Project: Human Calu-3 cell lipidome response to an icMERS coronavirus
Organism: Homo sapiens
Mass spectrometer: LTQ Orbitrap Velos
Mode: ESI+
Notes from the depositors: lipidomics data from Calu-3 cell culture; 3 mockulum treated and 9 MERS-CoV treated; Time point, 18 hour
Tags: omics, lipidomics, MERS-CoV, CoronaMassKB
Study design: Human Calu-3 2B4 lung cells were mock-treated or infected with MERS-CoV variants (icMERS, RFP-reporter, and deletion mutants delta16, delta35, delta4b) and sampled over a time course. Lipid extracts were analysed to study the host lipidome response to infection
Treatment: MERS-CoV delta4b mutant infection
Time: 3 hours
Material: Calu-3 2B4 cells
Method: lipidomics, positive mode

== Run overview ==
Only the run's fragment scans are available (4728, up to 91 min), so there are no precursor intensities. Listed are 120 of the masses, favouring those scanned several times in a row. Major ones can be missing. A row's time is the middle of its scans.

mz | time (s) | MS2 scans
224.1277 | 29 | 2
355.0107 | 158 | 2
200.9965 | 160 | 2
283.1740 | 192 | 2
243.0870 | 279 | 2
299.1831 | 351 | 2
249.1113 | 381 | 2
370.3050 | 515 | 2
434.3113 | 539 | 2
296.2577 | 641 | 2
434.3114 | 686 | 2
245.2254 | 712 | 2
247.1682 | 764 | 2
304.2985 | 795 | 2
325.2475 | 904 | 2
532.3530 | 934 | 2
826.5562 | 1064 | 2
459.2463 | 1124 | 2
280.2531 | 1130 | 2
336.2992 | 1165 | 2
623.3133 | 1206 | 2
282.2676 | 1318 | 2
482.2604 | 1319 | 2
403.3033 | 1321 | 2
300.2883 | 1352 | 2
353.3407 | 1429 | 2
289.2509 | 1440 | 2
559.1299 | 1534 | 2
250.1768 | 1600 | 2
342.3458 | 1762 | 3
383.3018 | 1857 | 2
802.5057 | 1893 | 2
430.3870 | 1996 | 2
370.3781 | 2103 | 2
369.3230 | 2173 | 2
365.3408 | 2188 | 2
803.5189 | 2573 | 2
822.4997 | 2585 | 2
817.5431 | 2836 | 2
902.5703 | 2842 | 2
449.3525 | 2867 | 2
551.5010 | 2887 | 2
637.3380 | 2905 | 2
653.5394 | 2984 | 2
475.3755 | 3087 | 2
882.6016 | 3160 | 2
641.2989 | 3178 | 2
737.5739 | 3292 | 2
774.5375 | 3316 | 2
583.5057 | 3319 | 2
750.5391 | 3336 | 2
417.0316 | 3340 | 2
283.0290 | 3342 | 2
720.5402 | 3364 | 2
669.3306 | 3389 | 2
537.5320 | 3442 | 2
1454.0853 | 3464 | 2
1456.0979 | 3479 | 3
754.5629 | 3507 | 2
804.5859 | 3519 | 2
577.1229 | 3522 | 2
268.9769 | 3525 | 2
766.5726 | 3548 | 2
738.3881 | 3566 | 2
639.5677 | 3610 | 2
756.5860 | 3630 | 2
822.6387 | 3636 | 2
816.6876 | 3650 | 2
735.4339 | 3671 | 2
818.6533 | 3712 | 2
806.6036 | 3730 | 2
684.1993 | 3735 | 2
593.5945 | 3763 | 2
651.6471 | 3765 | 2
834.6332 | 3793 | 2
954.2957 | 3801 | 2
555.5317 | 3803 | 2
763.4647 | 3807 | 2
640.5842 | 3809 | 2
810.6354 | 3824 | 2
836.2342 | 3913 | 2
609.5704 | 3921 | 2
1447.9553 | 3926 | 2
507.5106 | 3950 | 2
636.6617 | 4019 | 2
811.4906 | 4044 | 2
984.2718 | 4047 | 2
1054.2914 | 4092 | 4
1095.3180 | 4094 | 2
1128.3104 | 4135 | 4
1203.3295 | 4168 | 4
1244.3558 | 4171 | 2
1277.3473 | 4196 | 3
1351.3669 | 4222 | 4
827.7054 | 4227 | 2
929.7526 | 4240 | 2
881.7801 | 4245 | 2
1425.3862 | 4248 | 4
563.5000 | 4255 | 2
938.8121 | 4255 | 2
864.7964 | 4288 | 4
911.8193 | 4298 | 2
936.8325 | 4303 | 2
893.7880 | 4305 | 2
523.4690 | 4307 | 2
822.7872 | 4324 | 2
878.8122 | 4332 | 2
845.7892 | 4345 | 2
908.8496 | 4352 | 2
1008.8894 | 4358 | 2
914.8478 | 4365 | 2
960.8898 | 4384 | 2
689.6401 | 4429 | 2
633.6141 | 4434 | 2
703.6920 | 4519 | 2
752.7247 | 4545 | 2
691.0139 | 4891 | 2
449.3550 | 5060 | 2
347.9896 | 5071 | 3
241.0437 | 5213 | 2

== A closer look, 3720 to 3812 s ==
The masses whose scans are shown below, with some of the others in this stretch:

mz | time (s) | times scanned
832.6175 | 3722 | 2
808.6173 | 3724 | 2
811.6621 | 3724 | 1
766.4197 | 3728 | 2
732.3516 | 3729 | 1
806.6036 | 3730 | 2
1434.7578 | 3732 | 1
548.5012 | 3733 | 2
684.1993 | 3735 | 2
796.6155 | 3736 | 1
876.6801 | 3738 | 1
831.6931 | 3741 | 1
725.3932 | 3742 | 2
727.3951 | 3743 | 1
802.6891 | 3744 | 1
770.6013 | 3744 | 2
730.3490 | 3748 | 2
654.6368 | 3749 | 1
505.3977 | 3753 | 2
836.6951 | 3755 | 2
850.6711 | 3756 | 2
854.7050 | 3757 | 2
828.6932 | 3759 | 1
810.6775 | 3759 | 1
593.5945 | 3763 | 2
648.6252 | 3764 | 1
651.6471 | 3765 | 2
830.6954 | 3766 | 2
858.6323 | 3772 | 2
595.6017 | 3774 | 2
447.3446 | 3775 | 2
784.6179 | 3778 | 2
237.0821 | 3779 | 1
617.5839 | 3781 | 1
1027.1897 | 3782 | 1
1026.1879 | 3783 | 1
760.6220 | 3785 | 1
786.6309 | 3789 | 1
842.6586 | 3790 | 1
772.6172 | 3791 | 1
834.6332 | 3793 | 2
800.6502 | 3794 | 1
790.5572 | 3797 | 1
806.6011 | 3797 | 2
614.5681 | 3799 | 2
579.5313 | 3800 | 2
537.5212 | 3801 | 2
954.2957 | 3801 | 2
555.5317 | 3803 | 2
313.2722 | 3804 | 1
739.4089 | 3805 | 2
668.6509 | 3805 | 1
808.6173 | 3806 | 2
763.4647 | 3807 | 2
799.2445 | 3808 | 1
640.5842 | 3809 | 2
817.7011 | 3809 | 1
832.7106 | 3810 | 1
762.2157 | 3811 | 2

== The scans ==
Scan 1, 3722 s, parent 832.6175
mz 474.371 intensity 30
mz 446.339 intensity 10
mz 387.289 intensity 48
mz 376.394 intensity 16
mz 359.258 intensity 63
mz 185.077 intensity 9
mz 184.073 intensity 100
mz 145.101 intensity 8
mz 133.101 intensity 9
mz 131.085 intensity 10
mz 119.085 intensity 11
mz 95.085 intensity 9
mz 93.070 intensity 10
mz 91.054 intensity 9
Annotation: Tentative composition C49H87NO7P+.
Peak formulas, by exact mass:
- m/z 91.054 C7H7+
- m/z 93.070 C7H9+
- m/z 95.085 C7H11+
- m/z 119.085 C9H11+
- m/z 131.085 C10H11+
- m/z 133.101 C10H13+
- m/z 145.101 C11H13+
- m/z 184.073 C5H15NO4P+
- m/z 359.258 C23H35O3+
- m/z 376.394 C26H50N+
- m/z 387.289 C25H39O3+
- m/z 474.371 C26H53NO4P+

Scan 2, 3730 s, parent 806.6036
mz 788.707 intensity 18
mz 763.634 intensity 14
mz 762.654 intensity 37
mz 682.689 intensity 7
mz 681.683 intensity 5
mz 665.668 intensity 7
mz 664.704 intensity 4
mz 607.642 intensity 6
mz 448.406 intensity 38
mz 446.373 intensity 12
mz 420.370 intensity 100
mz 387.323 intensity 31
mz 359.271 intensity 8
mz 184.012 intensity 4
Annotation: Ion formula C47H85NO7P+; adduct and structure open. This scan alone may not settle the call.

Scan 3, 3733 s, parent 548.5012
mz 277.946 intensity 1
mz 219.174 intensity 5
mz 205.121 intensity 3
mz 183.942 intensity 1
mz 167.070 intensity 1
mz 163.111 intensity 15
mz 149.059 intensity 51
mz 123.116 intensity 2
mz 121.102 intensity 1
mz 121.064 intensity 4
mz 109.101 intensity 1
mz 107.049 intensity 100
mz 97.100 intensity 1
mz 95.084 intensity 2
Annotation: [M+NH4]+ of C35H62O3; probably Irganox 1076, CCCCCCCCCCCCCCCCCCOC(=O)CCc1cc(C(C)(C)C)c(O)c(C(C)(C)C)c1 or a near isomer. Class: Fatty Acyls.
Peak formulas, by exact mass:
- m/z 107.049 C7H7O+
- m/z 121.064 C8H9O+
- m/z 149.059 C9H9O2+
- m/z 163.111 C11H15O+
- m/z 219.174 C15H23O+

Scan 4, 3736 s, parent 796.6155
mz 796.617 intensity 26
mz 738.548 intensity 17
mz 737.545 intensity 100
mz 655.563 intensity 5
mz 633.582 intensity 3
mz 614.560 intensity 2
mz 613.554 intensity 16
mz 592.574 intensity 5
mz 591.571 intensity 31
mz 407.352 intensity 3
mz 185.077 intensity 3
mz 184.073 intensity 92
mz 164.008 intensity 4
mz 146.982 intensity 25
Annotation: Tentative composition C44H88NNaO7P+. Class: Glycerophospholipids.
Peak formulas, by exact mass:
- m/z 146.982 C2H5NaO4P+
- m/z 164.008 C2H8NNaO4P+
- m/z 737.545 C41H79NaO7P+ loss of C3H9N
- m/z 796.617 precursor

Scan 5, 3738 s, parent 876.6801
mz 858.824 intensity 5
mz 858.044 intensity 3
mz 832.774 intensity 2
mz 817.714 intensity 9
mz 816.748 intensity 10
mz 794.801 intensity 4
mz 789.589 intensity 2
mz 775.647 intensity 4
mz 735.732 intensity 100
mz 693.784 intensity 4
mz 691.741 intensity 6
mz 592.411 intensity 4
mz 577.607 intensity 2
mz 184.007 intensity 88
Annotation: Tentative composition C52H95NO7P+. This scan alone may not settle the call.

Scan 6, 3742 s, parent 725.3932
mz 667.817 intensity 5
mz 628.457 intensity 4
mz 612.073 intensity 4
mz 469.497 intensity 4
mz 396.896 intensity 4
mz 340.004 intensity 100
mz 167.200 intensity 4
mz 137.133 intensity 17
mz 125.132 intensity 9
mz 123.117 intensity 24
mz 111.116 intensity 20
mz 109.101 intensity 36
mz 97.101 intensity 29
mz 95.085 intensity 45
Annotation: By mass alone: 137.133 C10H17+, 125.132 C9H17+, 123.117 C9H15+, 111.116 C8H15+, 109.101 C8H13+, 97.101 C7H13+, 95.085 C7H11+.

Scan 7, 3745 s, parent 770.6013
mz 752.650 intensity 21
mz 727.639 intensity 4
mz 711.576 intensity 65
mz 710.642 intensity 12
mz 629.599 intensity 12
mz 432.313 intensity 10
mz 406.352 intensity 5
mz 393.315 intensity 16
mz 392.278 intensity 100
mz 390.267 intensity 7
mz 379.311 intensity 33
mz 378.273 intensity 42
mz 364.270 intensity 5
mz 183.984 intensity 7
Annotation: A weak lead: PC O-36:3, C44H85NO7P, [M]+.
Peak formulas, by exact mass:
- m/z 392.278 C23H38NO4+
- m/z 393.315 C28H41O+
- m/z 629.599 C39H82O3P+

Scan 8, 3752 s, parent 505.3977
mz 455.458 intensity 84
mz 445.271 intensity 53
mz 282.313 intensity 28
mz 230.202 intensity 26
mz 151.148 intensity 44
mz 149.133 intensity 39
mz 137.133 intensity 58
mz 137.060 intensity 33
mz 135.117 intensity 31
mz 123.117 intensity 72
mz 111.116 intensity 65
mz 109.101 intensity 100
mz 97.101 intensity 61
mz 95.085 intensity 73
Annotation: Tentative composition C30H53N2O4+. This scan alone may not settle the call.
Peak formulas, by exact mass:
- m/z 95.085 C7H11+
- m/z 97.101 C7H13+
- m/z 109.101 C8H13+
- m/z 111.116 C8H15+
- m/z 123.117 C9H15+
- m/z 135.117 C10H15+
- m/z 137.060 C8H9O2+
- m/z 137.133 C10H17+
- m/z 149.133 C11H17+
- m/z 151.148 C11H19+
- m/z 230.202 C17H26+•

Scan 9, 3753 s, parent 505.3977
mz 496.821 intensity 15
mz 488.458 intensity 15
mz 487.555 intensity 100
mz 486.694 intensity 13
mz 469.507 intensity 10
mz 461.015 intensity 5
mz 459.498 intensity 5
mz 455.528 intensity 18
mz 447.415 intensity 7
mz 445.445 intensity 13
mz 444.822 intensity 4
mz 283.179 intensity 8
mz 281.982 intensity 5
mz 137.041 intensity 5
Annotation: Tentative composition C30H53N2O4+. This scan alone may not settle the call.

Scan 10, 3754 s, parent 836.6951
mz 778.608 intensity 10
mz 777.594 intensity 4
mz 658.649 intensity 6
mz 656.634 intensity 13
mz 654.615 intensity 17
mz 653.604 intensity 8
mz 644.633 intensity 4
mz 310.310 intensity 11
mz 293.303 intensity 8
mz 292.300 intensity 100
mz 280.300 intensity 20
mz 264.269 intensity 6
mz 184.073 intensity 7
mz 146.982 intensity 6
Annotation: A weak lead: HexCer 44:3;O2, C50H93NO8, [M+H]+.
Peak formulas, by exact mass:
- m/z 264.269 C18H34N+
- m/z 280.300 C19H38N+
- m/z 292.300 C20H38N+
- m/z 310.310 C20H40NO+
- m/z 653.604 C41H81O5+
- m/z 656.634 C44H82NO2+
- m/z 658.649 C44H84NO2+

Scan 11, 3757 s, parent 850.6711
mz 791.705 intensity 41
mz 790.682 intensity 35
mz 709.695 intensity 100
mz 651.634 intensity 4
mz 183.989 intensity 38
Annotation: Tentative composition C48H93NNaO9+. This ion alone may not settle the call.

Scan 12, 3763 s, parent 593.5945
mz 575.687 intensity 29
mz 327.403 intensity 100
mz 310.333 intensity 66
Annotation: Tentative composition C38H77N2O2+. This scan alone may not settle the call. Some main peaks are unassigned, so the spectrum may be mixed.

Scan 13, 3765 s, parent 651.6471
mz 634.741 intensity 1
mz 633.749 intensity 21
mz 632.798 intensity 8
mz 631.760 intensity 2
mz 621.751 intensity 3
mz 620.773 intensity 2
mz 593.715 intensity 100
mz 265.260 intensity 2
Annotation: Reads as inorganic or metal-containing ion.

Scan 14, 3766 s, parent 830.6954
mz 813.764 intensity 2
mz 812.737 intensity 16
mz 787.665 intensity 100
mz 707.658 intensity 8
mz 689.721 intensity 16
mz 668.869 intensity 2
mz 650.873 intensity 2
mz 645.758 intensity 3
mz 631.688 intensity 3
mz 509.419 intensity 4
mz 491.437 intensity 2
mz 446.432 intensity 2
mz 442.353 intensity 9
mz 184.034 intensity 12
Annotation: Ion formula C48H97NO7P+; adduct and structure open. This scan alone may not settle the call. Some main peaks are unassigned, so the spectrum may be mixed.

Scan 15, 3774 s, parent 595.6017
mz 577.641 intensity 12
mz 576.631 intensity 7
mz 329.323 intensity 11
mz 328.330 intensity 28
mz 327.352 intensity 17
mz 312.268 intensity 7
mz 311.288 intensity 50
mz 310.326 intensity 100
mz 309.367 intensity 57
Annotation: Tentative composition C38H77N2O2+. What was isolated is the M+2 isotope of that ion.

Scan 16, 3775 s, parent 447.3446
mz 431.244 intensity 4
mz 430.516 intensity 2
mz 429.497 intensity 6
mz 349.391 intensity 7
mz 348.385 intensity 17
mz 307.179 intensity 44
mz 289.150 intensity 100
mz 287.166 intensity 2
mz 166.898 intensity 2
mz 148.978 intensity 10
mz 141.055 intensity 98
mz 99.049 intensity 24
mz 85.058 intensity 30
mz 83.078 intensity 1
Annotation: Tentative composition C28H47O4+. Some main peaks are unassigned, so the spectrum may be mixed.

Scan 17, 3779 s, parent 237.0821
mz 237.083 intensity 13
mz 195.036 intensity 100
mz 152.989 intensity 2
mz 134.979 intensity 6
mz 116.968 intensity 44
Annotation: Reads as inorganic or metal-containing ion.

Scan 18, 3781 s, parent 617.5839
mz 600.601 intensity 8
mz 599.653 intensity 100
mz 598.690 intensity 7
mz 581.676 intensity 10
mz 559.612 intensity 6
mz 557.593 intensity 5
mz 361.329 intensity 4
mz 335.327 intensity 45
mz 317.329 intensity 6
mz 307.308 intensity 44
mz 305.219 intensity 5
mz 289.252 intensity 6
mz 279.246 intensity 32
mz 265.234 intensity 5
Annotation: Tentative composition C41H77O3+. This scan alone may not settle the call.

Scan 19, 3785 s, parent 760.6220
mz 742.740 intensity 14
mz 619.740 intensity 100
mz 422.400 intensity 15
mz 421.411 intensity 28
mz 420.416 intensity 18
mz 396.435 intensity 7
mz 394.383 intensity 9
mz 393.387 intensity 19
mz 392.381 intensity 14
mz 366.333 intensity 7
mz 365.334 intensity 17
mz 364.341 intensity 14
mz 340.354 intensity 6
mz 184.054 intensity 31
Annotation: Tentative composition C43H87NO7P+. This scan alone may not settle the call. Some main peaks are unassigned, so the spectrum may be mixed.

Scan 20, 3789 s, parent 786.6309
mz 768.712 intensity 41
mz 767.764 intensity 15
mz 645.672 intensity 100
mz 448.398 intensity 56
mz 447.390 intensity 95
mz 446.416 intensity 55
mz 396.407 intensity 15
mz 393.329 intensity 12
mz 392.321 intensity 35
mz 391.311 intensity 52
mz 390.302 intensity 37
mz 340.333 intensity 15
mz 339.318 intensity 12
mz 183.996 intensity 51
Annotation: Tentative composition C45H89NO7P+. This scan alone may not settle the call.

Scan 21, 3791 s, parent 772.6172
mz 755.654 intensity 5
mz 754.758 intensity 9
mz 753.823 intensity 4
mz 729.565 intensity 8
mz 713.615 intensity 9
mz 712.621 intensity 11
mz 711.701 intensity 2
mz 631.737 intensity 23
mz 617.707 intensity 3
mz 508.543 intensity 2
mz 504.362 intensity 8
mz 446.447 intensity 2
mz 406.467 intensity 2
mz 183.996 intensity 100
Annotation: Tentative composition C44H87NO7P+. This scan alone may not settle the call.

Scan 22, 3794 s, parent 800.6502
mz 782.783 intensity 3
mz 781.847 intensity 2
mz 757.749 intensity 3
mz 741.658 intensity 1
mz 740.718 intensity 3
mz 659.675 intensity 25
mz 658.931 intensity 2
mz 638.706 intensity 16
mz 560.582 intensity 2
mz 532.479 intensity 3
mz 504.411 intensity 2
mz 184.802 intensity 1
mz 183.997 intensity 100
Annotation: Tentative composition C46H91NO7P+. This scan alone may not settle the call. Some main peaks are unassigned, so the spectrum may be mixed.

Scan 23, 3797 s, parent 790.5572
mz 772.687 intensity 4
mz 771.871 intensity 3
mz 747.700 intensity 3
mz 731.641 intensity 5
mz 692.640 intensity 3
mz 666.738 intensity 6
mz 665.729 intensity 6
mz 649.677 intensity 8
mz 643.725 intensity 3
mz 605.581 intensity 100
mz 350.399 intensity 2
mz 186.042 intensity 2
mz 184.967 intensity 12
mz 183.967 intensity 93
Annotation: Tentative composition C42H81NO10P+. This scan alone may not settle the call.

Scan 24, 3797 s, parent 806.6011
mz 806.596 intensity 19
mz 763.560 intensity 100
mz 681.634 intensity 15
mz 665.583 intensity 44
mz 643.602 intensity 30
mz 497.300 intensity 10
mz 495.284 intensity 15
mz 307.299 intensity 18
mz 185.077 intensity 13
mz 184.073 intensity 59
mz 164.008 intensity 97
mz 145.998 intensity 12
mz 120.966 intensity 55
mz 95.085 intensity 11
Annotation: Tentative composition C45H86NNaO7P+. Class: Glycerophospholipids.
Peak formulas, by exact mass:
- m/z 95.085 C7H11+
- m/z 145.998 C2H6NNaO3P+
- m/z 164.008 C2H8NNaO4P+
- m/z 307.299 C21H39O+
- m/z 495.284 C25H45NaO6P+
- m/z 665.583 C43H78NaO3+
- m/z 763.560 C43H81NaO7P+ loss of C2H5N
- m/z 806.596 precursor

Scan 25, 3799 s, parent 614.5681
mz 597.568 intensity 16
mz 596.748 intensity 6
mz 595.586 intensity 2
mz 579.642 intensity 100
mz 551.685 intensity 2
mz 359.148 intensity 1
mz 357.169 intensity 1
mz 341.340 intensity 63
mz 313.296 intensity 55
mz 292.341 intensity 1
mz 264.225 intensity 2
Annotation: Ion formula C37H76NO5+; adduct and structure open. This scan alone may not settle the call.

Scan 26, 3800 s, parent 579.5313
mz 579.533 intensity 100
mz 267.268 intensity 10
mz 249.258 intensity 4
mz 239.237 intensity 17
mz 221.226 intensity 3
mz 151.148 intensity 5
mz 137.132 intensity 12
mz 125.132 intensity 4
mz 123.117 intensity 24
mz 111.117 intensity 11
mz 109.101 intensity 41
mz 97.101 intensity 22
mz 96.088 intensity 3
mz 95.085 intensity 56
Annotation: Tentative composition C37H71O4+.
Peak formulas, by exact mass:
- m/z 95.085 C7H11+
- m/z 97.101 C7H13+
- m/z 109.101 C8H13+
- m/z 111.117 C8H15+
- m/z 123.117 C9H15+
- m/z 125.132 C9H17+
- m/z 137.132 C10H17+
- m/z 151.148 C11H19+
- m/z 221.226 C16H29+
- m/z 239.237 C16H31O+
- m/z 249.258 C18H33+
- m/z 267.268 C18H35O+
- m/z 579.533 precursor

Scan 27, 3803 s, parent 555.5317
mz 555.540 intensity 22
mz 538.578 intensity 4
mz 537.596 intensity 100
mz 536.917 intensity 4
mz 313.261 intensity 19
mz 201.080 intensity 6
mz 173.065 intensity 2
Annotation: Tentative composition C35H71O4+. This scan alone may not settle the call. Some main peaks are unassigned, so the spectrum may be mixed.

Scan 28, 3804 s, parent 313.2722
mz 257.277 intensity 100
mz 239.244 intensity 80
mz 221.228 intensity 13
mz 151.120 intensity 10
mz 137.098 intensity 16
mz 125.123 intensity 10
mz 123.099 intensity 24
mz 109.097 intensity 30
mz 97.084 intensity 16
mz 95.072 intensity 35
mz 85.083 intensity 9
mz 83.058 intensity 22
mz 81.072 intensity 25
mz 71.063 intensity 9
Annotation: Tentative composition C19H37O3+. This scan alone may not settle the call. Some main peaks are unassigned, so the spectrum may be mixed.

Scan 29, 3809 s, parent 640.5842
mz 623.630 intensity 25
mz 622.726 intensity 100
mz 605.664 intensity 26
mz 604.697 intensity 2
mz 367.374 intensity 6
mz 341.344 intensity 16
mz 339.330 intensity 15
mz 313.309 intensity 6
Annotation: Tentative composition C39H78NO5+. This scan alone may not settle the call. Some main peaks are unassigned, so the spectrum may be mixed.

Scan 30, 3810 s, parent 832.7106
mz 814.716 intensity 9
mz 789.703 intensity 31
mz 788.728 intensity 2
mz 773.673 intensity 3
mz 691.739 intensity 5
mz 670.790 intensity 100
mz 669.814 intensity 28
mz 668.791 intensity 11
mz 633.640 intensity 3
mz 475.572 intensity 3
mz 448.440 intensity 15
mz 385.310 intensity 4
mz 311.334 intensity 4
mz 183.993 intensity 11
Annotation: Tentative composition C48H96NO9+. What was isolated is the M+2 isotope of that ion.

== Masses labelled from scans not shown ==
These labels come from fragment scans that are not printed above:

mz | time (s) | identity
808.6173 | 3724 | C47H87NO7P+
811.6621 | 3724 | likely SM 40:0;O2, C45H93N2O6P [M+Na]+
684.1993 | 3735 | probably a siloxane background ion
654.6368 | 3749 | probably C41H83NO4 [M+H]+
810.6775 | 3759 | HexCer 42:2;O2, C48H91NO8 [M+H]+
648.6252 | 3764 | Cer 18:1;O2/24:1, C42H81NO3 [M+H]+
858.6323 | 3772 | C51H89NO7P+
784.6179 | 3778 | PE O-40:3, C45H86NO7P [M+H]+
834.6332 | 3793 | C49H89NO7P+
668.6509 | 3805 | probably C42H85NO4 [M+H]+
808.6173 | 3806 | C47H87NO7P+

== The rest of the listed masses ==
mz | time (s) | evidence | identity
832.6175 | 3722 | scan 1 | tentatively C49H87NO7P+
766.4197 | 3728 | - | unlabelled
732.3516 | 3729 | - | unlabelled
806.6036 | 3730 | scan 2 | probably C47H85NO7P+
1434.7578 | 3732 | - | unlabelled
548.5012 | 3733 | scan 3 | likely Irganox 1076 or an isomer, C35H62O3 [M+NH4]+, usually a lab contaminant
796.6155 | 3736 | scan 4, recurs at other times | tentatively C44H88NNaO7P+ (perhaps background, or a peak's tail)
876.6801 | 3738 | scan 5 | tentatively C52H95NO7P+
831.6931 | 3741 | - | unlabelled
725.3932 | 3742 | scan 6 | unlabelled
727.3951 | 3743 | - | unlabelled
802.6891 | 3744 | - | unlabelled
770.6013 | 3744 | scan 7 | tentatively PC O-36:3, C44H85NO7P [M]+
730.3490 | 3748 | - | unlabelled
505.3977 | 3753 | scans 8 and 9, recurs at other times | tentatively C30H53N2O4+ (perhaps background, or a peak's tail)
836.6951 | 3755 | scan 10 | tentatively HexCer 44:3;O2, C50H93NO8 [M+H]+
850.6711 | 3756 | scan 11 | tentatively C48H93NNaO9+
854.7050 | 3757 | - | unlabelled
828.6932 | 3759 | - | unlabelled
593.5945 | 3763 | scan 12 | tentatively C38H77N2O2+ (the spectrum may be mixed)
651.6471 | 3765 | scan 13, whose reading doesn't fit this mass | unlabelled
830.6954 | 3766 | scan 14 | probably C48H97NO7P+ (the spectrum may be mixed)
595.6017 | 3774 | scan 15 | perhaps an isotope peak of C38H77N2O2+
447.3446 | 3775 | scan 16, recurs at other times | tentatively C28H47O4+ (the spectrum may be mixed) (perhaps background, or a peak's tail)
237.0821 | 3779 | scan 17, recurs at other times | probably an inorganic or metal-containing ion (perhaps background, or a peak's tail)
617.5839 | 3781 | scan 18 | tentatively C41H77O3+
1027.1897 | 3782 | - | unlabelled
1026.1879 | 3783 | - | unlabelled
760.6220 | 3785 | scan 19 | tentatively C43H87NO7P+ (the spectrum may be mixed)
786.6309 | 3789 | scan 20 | tentatively C45H89NO7P+
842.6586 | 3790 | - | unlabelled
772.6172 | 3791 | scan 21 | tentatively C44H87NO7P+
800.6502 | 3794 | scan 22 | tentatively C46H91NO7P+ (the spectrum may be mixed)
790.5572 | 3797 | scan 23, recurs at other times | tentatively C42H81NO10P+ (perhaps background, or a peak's tail)
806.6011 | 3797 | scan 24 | tentatively C45H86NNaO7P+
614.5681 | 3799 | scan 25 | probably C37H76NO5+
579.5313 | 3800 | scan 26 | tentatively C37H71O4+
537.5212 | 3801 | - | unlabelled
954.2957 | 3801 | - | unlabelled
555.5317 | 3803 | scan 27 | tentatively C35H71O4+ (the spectrum may be mixed)
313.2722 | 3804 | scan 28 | tentatively C19H37O3+ (the spectrum may be mixed)
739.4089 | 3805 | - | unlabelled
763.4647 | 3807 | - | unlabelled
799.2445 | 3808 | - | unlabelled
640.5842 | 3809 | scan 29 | tentatively C39H78NO5+ (the spectrum may be mixed)
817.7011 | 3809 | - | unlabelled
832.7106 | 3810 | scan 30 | perhaps an isotope peak of C48H96NO9+
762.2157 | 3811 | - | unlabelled